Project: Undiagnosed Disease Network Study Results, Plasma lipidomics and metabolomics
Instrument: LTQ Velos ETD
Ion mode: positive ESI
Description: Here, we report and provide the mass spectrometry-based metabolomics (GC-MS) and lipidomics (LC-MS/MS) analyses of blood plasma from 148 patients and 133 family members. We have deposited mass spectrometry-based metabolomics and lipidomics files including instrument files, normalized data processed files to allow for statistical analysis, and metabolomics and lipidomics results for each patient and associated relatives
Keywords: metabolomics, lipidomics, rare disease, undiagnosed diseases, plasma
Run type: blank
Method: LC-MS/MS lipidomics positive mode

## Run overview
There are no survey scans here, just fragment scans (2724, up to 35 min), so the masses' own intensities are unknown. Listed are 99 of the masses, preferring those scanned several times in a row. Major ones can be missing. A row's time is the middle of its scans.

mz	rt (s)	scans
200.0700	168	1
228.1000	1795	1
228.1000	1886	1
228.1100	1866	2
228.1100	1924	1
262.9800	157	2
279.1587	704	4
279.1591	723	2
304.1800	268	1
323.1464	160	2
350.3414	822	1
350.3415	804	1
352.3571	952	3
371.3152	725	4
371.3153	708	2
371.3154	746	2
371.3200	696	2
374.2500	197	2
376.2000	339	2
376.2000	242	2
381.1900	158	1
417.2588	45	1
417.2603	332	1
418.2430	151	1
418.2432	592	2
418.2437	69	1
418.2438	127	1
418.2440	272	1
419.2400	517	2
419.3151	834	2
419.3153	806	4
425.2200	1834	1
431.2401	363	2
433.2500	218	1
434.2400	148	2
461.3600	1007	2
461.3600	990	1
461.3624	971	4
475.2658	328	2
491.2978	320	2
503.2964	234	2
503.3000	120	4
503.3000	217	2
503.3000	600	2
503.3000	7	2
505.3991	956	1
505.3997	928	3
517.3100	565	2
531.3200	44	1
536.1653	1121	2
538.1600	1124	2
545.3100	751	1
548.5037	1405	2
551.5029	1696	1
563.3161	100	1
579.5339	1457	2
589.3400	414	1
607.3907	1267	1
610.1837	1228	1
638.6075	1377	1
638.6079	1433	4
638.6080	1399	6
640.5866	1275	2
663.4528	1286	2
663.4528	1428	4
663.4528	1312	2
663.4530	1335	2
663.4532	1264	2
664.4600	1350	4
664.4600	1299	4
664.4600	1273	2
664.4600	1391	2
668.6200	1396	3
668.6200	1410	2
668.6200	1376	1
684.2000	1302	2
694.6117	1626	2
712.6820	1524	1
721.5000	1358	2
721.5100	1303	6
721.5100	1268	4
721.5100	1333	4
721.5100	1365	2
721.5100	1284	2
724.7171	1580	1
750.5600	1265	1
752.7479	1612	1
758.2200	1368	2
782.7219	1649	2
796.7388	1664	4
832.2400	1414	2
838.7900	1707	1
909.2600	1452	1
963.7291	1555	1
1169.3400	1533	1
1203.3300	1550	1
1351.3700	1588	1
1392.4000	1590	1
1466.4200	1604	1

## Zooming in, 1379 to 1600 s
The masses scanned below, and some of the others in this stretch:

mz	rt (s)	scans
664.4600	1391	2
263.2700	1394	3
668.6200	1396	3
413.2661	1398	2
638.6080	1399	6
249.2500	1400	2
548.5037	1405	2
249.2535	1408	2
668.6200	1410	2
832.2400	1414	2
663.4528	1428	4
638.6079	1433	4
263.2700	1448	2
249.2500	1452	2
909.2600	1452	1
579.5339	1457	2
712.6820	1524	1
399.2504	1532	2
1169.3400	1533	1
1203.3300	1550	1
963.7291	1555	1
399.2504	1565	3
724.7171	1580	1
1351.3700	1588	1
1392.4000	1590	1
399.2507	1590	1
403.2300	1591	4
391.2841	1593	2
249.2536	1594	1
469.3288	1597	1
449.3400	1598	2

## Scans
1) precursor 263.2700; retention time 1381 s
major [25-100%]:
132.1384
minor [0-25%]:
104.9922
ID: Best ion formula, uncertain: C14H35N2O2+. Estimated probability 0.74.
Peak formulas, by exact mass: 132.1384 C7H18NO+

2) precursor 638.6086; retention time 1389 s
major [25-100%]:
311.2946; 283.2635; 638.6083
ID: Best ion formula, uncertain: C40H80NO4+. Estimated probability 0.85.
Peak formulas, by exact mass: 638.6083 precursor; 311.2946 C20H39O2+; 283.2635 C18H35O2+

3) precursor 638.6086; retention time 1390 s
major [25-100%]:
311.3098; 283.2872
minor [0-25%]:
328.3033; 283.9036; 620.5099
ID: Best ion formula, uncertain: C40H80NO4+. This scan alone may not settle the call. Some main peaks are unassigned, so the spectrum may be mixed.

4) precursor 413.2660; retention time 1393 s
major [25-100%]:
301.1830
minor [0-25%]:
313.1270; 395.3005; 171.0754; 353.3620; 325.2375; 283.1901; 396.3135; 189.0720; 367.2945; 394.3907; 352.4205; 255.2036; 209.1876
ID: Best ion formula, uncertain: C24H38NaO4+. This scan alone may not settle the call. Some main peaks are unassigned, so the spectrum may be mixed.

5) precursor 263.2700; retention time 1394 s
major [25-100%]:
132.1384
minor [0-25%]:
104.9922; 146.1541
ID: Best ion formula, uncertain: C14H35N2O2+. Estimated probability 0.74.
Peak formulas, by exact mass: 132.1384 C7H18NO+

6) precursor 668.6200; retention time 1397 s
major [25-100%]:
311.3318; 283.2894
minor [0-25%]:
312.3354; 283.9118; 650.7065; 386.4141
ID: Best ion formula, uncertain: C41H82NO5+. This scan alone may not settle the call. Estimated probability 0.83.
Peak formulas, by exact mass: 311.3318 C21H43O+

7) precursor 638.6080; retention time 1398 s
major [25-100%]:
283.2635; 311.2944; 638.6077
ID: Best ion formula, uncertain: C40H80NO4+. Estimated probability 0.84.
Peak formulas, by exact mass: 638.6077 precursor; 311.2944 C20H39O2+; 283.2635 C18H35O2+

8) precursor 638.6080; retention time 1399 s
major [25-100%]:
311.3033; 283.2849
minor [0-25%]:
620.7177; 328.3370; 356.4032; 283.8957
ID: Best ion formula, uncertain: C40H80NO4+. This scan alone may not settle the call. Some main peaks are unassigned, so the spectrum may be mixed.

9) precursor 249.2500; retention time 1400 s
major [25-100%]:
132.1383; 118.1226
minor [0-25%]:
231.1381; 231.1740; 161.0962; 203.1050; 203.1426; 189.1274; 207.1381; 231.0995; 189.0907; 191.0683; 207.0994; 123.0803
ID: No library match. No formula scored well.

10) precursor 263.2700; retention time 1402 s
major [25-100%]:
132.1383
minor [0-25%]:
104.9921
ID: Best ion formula, uncertain: C14H35N2O2+. Estimated probability 0.74.
Peak formulas, by exact mass: 132.1383 C7H18NO+

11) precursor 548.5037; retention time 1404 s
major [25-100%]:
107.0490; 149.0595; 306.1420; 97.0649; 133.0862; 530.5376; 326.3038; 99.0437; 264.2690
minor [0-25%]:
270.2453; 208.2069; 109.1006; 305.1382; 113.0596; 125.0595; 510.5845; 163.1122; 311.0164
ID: Best ion formula, uncertain: C35H66NO3+. Estimated probability 0.64.
Peak formulas, by exact mass: 264.2690 C18H34N+; 208.2069 C14H26N+; 163.1122 C11H15O+; 149.0595 C9H9O2+; 125.0595 C7H9O2+; 113.0596 C6H9O2+; 109.1006 C8H13+; 107.0490 C7H7O+; 99.0437 C5H7O2+; 97.0649 C6H9O+

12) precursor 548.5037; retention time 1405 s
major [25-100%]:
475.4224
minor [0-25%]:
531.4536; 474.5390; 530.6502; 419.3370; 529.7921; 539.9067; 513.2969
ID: Ion formula C35H66NO3+; adduct and structure open. This scan alone may not settle the call. Some main peaks are unassigned, so the spectrum may be mixed.

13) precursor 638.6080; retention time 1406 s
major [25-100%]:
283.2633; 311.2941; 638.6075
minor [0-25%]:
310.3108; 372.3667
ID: Best ion formula, uncertain: C40H80NO4+. Estimated probability 0.84.
Peak formulas, by exact mass: 638.6075 precursor; 311.2941 C20H39O2+; 310.3108 C20H40NO+; 283.2633 C18H35O2+

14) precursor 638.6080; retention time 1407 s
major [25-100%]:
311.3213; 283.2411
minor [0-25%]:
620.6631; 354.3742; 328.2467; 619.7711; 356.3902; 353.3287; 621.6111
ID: Best ion formula, uncertain: C40H80NO4+.

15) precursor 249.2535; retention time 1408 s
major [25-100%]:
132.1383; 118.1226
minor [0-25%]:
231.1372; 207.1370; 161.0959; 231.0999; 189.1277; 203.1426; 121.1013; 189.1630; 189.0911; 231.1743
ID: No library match. No formula scored well. Low-mass fragments fit 132.1383 C7H18NO+, 118.1226 C6H16NO+.

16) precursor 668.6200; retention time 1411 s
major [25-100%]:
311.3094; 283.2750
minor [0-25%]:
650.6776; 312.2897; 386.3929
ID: Ion formula C41H82NO5+; adduct and structure open. This scan alone may not settle the call. Some main peaks are unassigned, so the spectrum may be mixed.

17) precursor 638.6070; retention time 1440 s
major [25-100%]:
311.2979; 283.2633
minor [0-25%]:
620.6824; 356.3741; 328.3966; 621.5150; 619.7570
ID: Best ion formula, uncertain: C40H80NO4+. This scan alone may not settle the call. Some main peaks are unassigned, so the spectrum may be mixed.

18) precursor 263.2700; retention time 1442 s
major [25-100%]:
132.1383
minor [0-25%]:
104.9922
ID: Best ion formula, uncertain: C14H35N2O2+. Estimated probability 0.74.
Peak formulas, by exact mass: 132.1383 C7H18NO+

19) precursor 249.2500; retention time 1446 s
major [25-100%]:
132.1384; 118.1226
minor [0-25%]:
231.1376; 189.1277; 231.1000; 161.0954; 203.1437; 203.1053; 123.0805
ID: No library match. No formula scored well.

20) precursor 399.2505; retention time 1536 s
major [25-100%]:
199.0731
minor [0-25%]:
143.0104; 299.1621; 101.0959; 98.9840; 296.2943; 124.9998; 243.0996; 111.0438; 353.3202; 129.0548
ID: Level 3: C18H39O7P | [M+H]+ | Tri(butoxyethyl)phosphate or isomer | C(CC)COCCOP(=O)(OCCOCCCC)OCCOCCCC. (Organic acids and derivatives / Organic phosphoric acids and derivatives).
Peak formulas, by exact mass: 299.1621 C12H28O6P+; 243.0996 C8H20O6P+; 199.0731 C6H16O5P+; 143.0104 C2H8O5P+; 124.9998 C2H6O4P+

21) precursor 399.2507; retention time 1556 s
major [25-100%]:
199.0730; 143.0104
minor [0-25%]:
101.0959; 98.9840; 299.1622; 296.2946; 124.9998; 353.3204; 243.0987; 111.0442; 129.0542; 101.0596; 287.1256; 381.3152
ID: Best structure, with high confidence: Tri(butoxyethyl)phosphate, CCCCOCCOP(=O)(OCCOCCCC)OCCOCCCC (C18H39O7P, [M+H]+). Estimated probability 0.91. Class: Organic phosphoric acids and derivatives.
Peak formulas, by exact mass: 299.1622 C12H28O6P+ (piece *OP(=O)(OCCOCCCC)OCCOCCCC); 199.0730 C6H16O5P+; 143.0104 C2H8O5P+; 124.9998 C2H6O4P+; 101.0959 C6H13O+ (piece *CCOCCCC); 98.9840 H4O4P+
Candidates for C18H39O7P [M+H]+, with the chance of each: Tri(butoxyethyl)phosphate, CCCCOCCOP(=O)(OCCOCCCC)OCCOCCCC 0.91; other 0.09

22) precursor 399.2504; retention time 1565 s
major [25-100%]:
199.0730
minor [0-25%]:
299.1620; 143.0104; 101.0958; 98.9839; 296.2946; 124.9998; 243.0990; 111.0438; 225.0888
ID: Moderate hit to Tri(butoxyethyl)phosphate, CCCCOCCOP(=O)(OCCOCCCC)OCCOCCCC; C18H39O7P as [M+H]+. The formula is firmer than the structure. Class: Organic phosphoric acids and derivatives.
Peak formulas, by exact mass: 299.1620 C12H28O6P+; 243.0990 C8H20O6P+; 225.0888 C8H18O5P+; 199.0730 C6H16O5P+; 143.0104 C2H8O5P+; 124.9998 C2H6O4P+; 101.0958 C6H13O+; 98.9839 H4O4P+

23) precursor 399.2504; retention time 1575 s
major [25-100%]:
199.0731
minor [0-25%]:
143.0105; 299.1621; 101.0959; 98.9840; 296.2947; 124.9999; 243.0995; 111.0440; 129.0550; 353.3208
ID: C18H39O7P, [M+H]+: Tri(butoxyethyl)phosphate or an isomer (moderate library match). CCCCOCCOP(=O)(OCCOCCCC)OCCOCCCC. Belongs to Organic phosphoric acids and derivatives.
Peak formulas, by exact mass: 299.1621 C12H28O6P+; 243.0995 C8H20O6P+; 199.0731 C6H16O5P+; 143.0105 C2H8O5P+; 124.9999 C2H6O4P+; 101.0959 C6H13O+; 98.9840 H4O4P+

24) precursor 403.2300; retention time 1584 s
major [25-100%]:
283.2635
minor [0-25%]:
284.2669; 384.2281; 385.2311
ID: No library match. Formula candidates: C24H35O3S+, score 0.25.

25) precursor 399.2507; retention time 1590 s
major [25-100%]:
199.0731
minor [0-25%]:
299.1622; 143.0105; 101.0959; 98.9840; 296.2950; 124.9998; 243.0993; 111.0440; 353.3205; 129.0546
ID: C18H39O7P, [M+H]+: Tri(butoxyethyl)phosphate or an isomer (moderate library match). CCCCOCCOP(=O)(OCCOCCCC)OCCOCCCC. Compound class: Organic phosphoric acids and derivatives.
Peak formulas, by exact mass: 299.1622 C12H28O6P+; 243.0993 C8H20O6P+; 199.0731 C6H16O5P+; 143.0105 C2H8O5P+; 124.9998 C2H6O4P+; 101.0959 C6H13O+; 98.9840 H4O4P+

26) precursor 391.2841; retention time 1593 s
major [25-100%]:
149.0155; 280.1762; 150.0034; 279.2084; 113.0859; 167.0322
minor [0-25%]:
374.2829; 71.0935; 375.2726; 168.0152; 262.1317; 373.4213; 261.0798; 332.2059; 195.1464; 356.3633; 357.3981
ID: Best ion formula, uncertain: C24H39O4+. This scan alone may not settle the call. Some main peaks are unassigned, so the spectrum may be mixed.

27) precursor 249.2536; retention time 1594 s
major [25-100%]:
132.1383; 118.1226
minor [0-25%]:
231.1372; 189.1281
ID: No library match. No formula scored well. Low-mass fragments fit 132.1383 C7H18NO+, 118.1226 C6H16NO+.

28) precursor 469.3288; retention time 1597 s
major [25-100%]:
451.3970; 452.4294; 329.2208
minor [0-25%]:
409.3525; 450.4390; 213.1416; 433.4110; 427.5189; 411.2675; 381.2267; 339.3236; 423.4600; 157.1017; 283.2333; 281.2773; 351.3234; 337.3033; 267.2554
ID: Best ion formula, uncertain: C28H46NaO4+. This ion alone may not settle the call.

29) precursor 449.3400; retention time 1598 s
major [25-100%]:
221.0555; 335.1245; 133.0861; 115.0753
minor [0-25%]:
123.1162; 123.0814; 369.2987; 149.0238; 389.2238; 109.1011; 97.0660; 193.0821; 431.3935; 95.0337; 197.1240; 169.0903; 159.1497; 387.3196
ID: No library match. No formula scored well. Low-mass fragments fit 159.1497 C8H19N2O+, 133.0861 C6H13O3+, 115.0753 C6H11O2+, 109.1011 C8H13+. Commonly read as 133.0861 (polyethylene glycol unit), though other structures fit.

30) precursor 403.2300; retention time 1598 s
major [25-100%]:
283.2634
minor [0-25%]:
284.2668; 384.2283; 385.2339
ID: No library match. Formula candidates: C24H35O3S+, score 0.18.

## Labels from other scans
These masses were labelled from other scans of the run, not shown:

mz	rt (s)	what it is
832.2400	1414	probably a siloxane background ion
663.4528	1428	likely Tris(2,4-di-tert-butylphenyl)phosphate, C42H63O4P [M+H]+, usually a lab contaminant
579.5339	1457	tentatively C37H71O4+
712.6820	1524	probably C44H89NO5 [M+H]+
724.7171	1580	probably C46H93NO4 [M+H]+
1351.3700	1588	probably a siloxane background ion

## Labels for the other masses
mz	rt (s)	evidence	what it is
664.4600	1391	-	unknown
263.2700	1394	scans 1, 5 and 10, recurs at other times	tentatively C14H35N2O2+ (perhaps background, or a peak's tail)
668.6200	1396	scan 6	tentatively C41H82NO5+
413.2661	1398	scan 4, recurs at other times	tentatively C24H38NaO4+ (the spectrum may be mixed) (perhaps background, or a peak's tail)
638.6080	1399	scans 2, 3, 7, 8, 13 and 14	tentatively C40H80NO4+
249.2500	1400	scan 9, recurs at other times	unknown (perhaps background, or a peak's tail)
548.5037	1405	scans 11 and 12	tentatively C35H66NO3+
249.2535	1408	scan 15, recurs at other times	unknown (perhaps background, or a peak's tail)
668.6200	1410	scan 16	probably C41H82NO5+ (the spectrum may be mixed)
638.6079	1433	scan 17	tentatively C40H80NO4+ (the spectrum may be mixed)
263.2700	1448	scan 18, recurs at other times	tentatively C14H35N2O2+ (perhaps background, or a peak's tail)
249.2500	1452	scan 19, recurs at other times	unknown (perhaps background, or a peak's tail)
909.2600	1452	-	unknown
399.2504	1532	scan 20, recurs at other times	tentatively Tri(butoxyethyl)phosphate or an isomer, C18H39O7P [M+H]+, usually a lab contaminant (perhaps background, or a peak's tail)
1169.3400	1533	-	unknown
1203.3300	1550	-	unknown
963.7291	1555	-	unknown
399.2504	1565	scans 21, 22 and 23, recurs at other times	Tri(butoxyethyl)phosphate, C18H39O7P [M+H]+, usually a lab contaminant (perhaps background, or a peak's tail)
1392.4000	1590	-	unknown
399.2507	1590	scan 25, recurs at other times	tentatively Tri(butoxyethyl)phosphate or an isomer, C18H39O7P [M+H]+, usually a lab contaminant (perhaps background, or a peak's tail)
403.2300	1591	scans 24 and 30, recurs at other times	unknown (perhaps background, or a peak's tail)
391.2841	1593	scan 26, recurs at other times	tentatively C24H39O4+ (the spectrum may be mixed) (perhaps background, or a peak's tail)
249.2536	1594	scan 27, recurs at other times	unknown (perhaps background, or a peak's tail)
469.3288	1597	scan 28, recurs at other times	tentatively C28H46NaO4+ (perhaps background, or a peak's tail)
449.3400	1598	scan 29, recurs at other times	unknown (perhaps background, or a peak's tail)